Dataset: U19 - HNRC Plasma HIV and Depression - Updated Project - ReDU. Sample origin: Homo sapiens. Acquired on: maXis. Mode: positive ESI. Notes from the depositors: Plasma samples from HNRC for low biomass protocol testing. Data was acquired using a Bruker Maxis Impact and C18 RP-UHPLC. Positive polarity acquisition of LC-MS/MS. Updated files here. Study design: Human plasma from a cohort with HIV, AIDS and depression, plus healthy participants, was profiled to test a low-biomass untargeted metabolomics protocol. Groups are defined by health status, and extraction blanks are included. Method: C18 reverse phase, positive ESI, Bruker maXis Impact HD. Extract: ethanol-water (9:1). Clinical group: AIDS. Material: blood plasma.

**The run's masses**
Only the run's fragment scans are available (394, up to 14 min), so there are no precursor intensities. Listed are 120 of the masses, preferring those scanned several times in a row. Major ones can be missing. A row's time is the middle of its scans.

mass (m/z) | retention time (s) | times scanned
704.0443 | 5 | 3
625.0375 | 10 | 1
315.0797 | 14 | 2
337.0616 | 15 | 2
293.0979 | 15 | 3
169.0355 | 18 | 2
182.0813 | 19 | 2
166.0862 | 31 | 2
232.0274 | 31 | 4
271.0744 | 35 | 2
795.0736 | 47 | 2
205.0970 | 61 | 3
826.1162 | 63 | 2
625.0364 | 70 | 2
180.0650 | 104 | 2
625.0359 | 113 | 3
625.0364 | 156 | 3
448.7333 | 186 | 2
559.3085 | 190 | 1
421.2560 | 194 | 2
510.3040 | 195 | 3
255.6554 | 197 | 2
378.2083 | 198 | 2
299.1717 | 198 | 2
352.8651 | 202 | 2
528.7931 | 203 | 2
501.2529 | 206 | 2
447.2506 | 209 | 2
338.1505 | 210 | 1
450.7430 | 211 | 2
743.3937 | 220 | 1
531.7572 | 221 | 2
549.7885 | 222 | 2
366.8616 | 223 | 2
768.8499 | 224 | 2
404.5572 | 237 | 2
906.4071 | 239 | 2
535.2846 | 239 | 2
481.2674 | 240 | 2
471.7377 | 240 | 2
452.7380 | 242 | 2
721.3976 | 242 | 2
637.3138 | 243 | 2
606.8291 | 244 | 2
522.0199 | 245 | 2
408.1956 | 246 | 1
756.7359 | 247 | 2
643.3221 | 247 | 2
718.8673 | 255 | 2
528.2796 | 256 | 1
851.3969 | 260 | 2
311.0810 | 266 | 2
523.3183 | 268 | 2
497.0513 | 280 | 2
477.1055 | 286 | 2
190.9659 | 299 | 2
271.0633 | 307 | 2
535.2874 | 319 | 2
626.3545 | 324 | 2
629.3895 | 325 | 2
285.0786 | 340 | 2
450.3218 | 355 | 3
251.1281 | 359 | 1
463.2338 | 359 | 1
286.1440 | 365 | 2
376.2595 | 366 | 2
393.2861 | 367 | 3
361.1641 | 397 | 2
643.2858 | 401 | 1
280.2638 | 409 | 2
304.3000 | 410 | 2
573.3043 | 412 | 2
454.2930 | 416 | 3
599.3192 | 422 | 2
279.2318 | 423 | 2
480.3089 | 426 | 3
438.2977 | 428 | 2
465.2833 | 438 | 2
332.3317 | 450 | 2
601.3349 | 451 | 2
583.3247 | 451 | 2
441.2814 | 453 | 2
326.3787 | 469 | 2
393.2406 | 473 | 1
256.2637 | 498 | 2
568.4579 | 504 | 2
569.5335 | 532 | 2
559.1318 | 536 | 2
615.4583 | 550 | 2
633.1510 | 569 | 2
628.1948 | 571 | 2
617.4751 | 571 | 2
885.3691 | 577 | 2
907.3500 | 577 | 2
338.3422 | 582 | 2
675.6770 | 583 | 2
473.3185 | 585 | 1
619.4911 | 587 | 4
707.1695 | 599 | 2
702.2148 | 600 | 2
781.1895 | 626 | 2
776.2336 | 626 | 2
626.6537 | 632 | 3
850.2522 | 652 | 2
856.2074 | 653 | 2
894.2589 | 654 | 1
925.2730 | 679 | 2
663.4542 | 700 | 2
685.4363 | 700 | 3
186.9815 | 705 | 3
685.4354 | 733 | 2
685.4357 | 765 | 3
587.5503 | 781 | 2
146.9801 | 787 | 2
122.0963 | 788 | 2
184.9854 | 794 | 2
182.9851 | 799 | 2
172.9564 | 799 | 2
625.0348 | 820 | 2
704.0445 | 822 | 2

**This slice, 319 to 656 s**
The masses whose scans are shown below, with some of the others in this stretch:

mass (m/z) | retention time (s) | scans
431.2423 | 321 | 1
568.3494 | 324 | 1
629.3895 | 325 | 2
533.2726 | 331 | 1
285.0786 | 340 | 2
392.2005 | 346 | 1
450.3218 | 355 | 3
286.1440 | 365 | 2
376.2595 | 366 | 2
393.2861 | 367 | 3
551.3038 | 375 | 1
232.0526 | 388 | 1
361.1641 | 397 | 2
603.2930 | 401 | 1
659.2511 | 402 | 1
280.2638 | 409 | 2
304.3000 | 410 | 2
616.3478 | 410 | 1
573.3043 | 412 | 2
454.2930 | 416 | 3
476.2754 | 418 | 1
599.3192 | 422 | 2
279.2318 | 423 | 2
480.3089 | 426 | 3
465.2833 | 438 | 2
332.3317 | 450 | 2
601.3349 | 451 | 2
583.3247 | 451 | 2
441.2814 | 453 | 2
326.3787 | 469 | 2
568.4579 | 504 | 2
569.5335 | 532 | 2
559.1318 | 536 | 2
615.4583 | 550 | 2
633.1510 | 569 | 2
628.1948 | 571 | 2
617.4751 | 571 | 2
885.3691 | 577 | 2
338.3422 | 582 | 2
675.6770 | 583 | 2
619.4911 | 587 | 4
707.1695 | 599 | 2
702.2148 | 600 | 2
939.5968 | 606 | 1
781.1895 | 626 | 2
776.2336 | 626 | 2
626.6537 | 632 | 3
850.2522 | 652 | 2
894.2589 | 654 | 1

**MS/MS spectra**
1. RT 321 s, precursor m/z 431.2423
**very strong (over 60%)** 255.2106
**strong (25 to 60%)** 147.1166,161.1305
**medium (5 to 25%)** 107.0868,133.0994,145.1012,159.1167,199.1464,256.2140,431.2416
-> Mass differences fit C6H8O6 to 255.2106. Low-mass fragments fit 159.1167 C12H15+, 147.1166 C11H15+, 145.1012 C11H13+. Formula: undetermined. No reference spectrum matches.

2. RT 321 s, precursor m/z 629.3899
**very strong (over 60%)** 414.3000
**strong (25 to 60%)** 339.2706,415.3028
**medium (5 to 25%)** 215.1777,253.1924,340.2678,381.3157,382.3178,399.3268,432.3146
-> Composition C33H57O11+; not identified further. A better scan would help confirm this.

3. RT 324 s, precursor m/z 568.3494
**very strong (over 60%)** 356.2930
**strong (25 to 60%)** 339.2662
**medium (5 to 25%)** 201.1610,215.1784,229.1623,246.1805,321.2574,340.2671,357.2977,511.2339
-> Composition C30H50NO9+; not identified further. (p = 0.92). Likely class: Steroids and steroid derivatives. A better scan would help confirm this.
Fragment ions: 215.1784 = C16H23+

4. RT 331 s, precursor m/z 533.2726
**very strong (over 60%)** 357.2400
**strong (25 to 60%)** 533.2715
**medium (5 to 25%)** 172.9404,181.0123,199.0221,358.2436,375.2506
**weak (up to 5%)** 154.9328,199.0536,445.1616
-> Likely formula C27H42O9 ([M+Na]+, ion C27H42NaO9+). (p = 0.87). Likely class: Steroids and steroid derivatives.
Structure candidates for C27H42O9 [M+Na]+, most likely first: 17alpha-hydroxypregnanolone glucuronide, CC(=O)C1(O)CCC2C3CCC4CC(OC5OC(C(=O)O)C(O)C(O)C5O)CCC4(C)C3CCC21C 0.08 | CC12CCC(O)CC1CCC1C2CCC2(C)C(C(=O)COC3OC(C(=O)O)C(O)C(O)C3O)CCC12 0.06 | not listed 0.86
Fragment ions: 181.0123 = C8H5O5+ | 199.0221 = C6H8NaO6+ | 357.2400 = C21H34NaO3+ | 375.2506 = C21H36NaO4+ | 533.2715 = C27H42NaO9+ (precursor)

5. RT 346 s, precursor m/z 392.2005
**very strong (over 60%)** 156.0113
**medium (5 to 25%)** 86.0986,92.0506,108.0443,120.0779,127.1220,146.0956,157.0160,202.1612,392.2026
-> [M+H]+ of C20H29N3O3S; a weak lead is CC(C)CN(CC(O)C(N)Cc1ccccc1)S(=O)(=O)c1ccc(N)cc1 or something close to it. (p = 0.53). Likely class: Benzene and substituted derivatives.
Structure candidates for C20H29N3O3S [M+H]+, most likely first: CC(C)CN(CC(O)C(N)Cc1ccccc1)S(=O)(=O)c1ccc(N)cc1 0.41 | not listed 0.59
Fragment ions: 108.0443 = C6H6NO+ | 127.1220 = C7H15N2+ | 146.0956 = C10H12N+ | 156.0113 = C6H6NO2S+ | 392.2026 = C20H30N3O3S+ (precursor)

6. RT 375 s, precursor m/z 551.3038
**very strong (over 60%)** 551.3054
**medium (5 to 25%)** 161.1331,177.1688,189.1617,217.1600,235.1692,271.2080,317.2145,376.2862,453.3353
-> Best ion formula, uncertain: C30H47O7S+. (p = 0.56).
Fragment ions: 161.1331 = C12H17+ | 235.1692 = C15H23O2+ | 271.2080 = C16H31OS+ | 317.2145 = C17H33O3S+ | 453.3353 = C30H45O3+ | 551.3054 = C30H47O7S+ (precursor)

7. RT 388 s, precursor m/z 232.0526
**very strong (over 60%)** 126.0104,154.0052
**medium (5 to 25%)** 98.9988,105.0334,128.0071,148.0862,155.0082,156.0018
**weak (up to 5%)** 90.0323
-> Likely 2-Amino-5-chlorobenzophenone, Nc1ccc(Cl)cc1C(=O)c1ccccc1 (C13H10ClNO, [M+H]+). (p = 0.73). Likely class: Benzene and substituted derivatives.
Structure candidates for C13H10ClNO [M+H]+, most likely first: 2-Amino-5-chlorobenzophenone, Nc1ccc(Cl)cc1C(=O)c1ccccc1 0.73 | (2-amino-4-chlorophenyl)-phenylmethanone, Nc1cc(Cl)ccc1C(=O)c1ccccc1 0.04 | not listed 0.23
Fragment ions: 98.9988 = C5H4Cl+ | 105.0334 = C7H5O+ benzoyl | 126.0104 = C6H5ClN+ | 154.0052 = C7H5ClNO+

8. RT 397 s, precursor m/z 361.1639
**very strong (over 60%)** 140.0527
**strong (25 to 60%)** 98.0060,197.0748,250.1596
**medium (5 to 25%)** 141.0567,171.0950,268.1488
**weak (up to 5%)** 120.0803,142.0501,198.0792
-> Candidate ion formulas, none certain: C12H29N2O8S+, score 0.10. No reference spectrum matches.

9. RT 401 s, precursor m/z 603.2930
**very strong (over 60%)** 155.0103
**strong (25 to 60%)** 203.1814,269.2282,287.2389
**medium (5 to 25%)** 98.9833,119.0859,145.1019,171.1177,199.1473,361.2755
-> Best ion formula, uncertain: C29H48O11P+. (p = 0.69).
Fragment ions: 98.9833 = H4O4P+ | 119.0859 = C9H11+ | 145.1019 = C11H13+ | 155.0103 = C3H8O5P+ | 171.1177 = C13H15+ | 199.1473 = C15H19+

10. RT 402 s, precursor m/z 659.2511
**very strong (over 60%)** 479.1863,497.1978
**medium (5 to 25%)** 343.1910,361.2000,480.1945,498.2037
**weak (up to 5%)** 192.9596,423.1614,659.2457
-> Mass differences fit C6H10O5 to 497.1978, C6H12O6 to 479.1863. Formula: undetermined. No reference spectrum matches.

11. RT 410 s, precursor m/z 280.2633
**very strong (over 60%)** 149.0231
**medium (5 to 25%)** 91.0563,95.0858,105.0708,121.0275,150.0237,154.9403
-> Best ion formula, uncertain: C18H34NO+. The call may need more than this one scan. Much of the strong signal is not assigned to this ion.

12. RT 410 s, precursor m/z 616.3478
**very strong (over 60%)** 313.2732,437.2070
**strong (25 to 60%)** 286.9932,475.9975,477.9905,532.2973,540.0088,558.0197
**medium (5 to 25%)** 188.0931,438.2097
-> Composition C27H55NO12P+; not identified further. A better scan would help confirm this. Much of the strong signal is not assigned to this ion.

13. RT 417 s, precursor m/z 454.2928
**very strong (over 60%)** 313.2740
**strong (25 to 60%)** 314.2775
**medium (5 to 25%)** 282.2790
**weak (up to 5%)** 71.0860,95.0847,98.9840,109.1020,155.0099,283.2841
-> lysophosphatidylethanolamine; LPE 16:0; C21H44NO7P; [M+H]+. Branching and the place of the chain on the backbone are not determined.
Fragment ions: 155.0099 = C3H8O5P+ | 282.2790 = C18H36NO+ | 313.2740 = C19H37O3+

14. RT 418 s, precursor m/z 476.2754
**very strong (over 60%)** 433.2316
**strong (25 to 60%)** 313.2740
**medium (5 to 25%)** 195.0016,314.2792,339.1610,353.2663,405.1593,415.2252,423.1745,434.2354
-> Appears at about the same time as scan 13, and the two masses fit one molecule, C21H44NO7P, as [M+H]+ there and [M+Na]+ here. Probably LPE 16:0, C21H44NO7P, as [M+Na]+. This ion alone may not settle the call. (p = 0.78).
Fragment ions: 313.2740 = C19H37O3+ | 353.2663 = C19H38NaO4+ | 433.2316 = C19H39NaO7P+

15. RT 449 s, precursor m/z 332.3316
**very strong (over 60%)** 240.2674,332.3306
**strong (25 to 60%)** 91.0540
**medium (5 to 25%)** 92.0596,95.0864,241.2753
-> Benzyl-dimethyl-tetradecylammonium, CCCCCCCCCCCCCC[N+](C)(C)Cc1ccccc1 or a close isomer (C23H42N, [M]+).

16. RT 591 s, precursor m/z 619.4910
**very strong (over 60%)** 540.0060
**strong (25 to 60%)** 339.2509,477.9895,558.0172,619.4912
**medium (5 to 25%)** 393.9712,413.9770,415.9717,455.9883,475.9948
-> Best ion formula, uncertain: C36H68NaO6+. This ion alone may not settle the call. Much of the strong signal is not assigned to this ion.

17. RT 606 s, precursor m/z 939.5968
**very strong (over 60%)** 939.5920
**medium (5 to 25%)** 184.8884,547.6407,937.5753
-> Best ion formula, uncertain: C49H89NaO13P+. A better scan would help confirm this.

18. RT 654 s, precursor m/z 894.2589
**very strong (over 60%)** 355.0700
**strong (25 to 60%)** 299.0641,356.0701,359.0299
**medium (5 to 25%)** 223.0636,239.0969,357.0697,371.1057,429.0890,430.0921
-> Likely siloxane background ion. (p = 0.95)

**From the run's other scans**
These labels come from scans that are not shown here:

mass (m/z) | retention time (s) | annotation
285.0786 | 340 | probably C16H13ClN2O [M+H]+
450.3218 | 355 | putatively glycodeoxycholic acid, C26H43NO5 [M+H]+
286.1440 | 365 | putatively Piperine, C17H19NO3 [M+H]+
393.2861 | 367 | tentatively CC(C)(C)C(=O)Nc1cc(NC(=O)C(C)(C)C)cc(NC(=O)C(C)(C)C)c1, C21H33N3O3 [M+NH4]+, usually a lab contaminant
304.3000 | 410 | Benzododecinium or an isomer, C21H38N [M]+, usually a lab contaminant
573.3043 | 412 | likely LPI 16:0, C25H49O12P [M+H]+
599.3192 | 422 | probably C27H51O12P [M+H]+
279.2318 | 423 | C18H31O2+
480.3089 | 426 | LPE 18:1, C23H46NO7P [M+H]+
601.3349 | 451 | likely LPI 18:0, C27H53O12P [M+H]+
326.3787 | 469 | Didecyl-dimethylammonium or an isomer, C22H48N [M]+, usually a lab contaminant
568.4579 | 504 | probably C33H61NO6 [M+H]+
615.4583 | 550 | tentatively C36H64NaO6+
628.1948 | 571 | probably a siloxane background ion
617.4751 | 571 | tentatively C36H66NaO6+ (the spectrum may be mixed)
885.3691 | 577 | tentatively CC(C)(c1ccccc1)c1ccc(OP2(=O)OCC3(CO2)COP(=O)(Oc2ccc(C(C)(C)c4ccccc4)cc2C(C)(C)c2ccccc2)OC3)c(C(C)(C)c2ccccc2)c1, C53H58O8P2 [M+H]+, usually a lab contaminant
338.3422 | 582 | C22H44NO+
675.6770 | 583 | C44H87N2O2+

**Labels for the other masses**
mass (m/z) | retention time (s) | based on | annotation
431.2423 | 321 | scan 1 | unknown
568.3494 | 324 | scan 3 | probably C30H50NO9+
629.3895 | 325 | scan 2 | probably C33H57O11+
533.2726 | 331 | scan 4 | probably C27H42O9 [M+Na]+
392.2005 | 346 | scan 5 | tentatively CC(C)CN(CC(O)C(N)Cc1ccccc1)S(=O)(=O)c1ccc(N)cc1 or an isomer, C20H29N3O3S [M+H]+
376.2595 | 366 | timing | probably [M+H]+ of the molecule that gives 393.2861 (C21H33N3O3), usually a lab contaminant
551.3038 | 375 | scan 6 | tentatively C30H47O7S+
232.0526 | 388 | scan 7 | likely 2-Amino-5-chlorobenzophenone, C13H10ClNO [M+H]+
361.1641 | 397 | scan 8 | unknown
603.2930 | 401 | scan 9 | tentatively C29H48O11P+
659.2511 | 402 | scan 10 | unknown
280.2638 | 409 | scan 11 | tentatively C18H34NO+ (the spectrum may be mixed)
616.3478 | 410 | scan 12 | probably C27H55NO12P+ (the spectrum may be mixed)
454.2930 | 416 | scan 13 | LPE 16:0, C21H44NO7P [M+H]+
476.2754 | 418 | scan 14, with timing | probably [M+Na]+ of the molecule that gives 454.2930 (LPE 16:0)
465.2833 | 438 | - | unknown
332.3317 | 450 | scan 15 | likely Benzyl-dimethyl-tetradecylammonium or an isomer, C23H42N [M]+, usually a lab contaminant
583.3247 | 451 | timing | probably [M+H-H2O]+ of the molecule that gives 601.3349 (likely LPI 18:0)
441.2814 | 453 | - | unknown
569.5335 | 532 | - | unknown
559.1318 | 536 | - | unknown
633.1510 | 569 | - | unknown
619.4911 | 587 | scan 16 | tentatively C36H68NaO6+ (the spectrum may be mixed)
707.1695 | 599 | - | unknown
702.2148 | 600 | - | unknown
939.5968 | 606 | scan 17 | tentatively C49H89NaO13P+
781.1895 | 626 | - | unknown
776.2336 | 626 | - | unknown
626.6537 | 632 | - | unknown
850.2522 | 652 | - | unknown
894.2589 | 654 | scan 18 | probably a siloxane background ion

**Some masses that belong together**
- At 367 s, 2 masses probably come from one molecule, tentatively CC(C)(C)C(=O)Nc1cc(NC(=O)C(C)(C)C)cc(NC(=O)C(C)(C)C)c1 (C21H33N3O3), usually a lab contaminant: 393.2861 [M+NH4]+ and 376.2595 [M+H]+.
- At 416 s, 2 masses probably come from one molecule, LPE 16:0 (C21H44NO7P): 454.2930 [M+H]+ and 476.2754 [M+Na]+.
- At 451 s, 2 masses probably come from one molecule, likely LPI 18:0 (C27H53O12P): 601.3349 [M+H]+ and 583.3247 [M+H-H2O]+.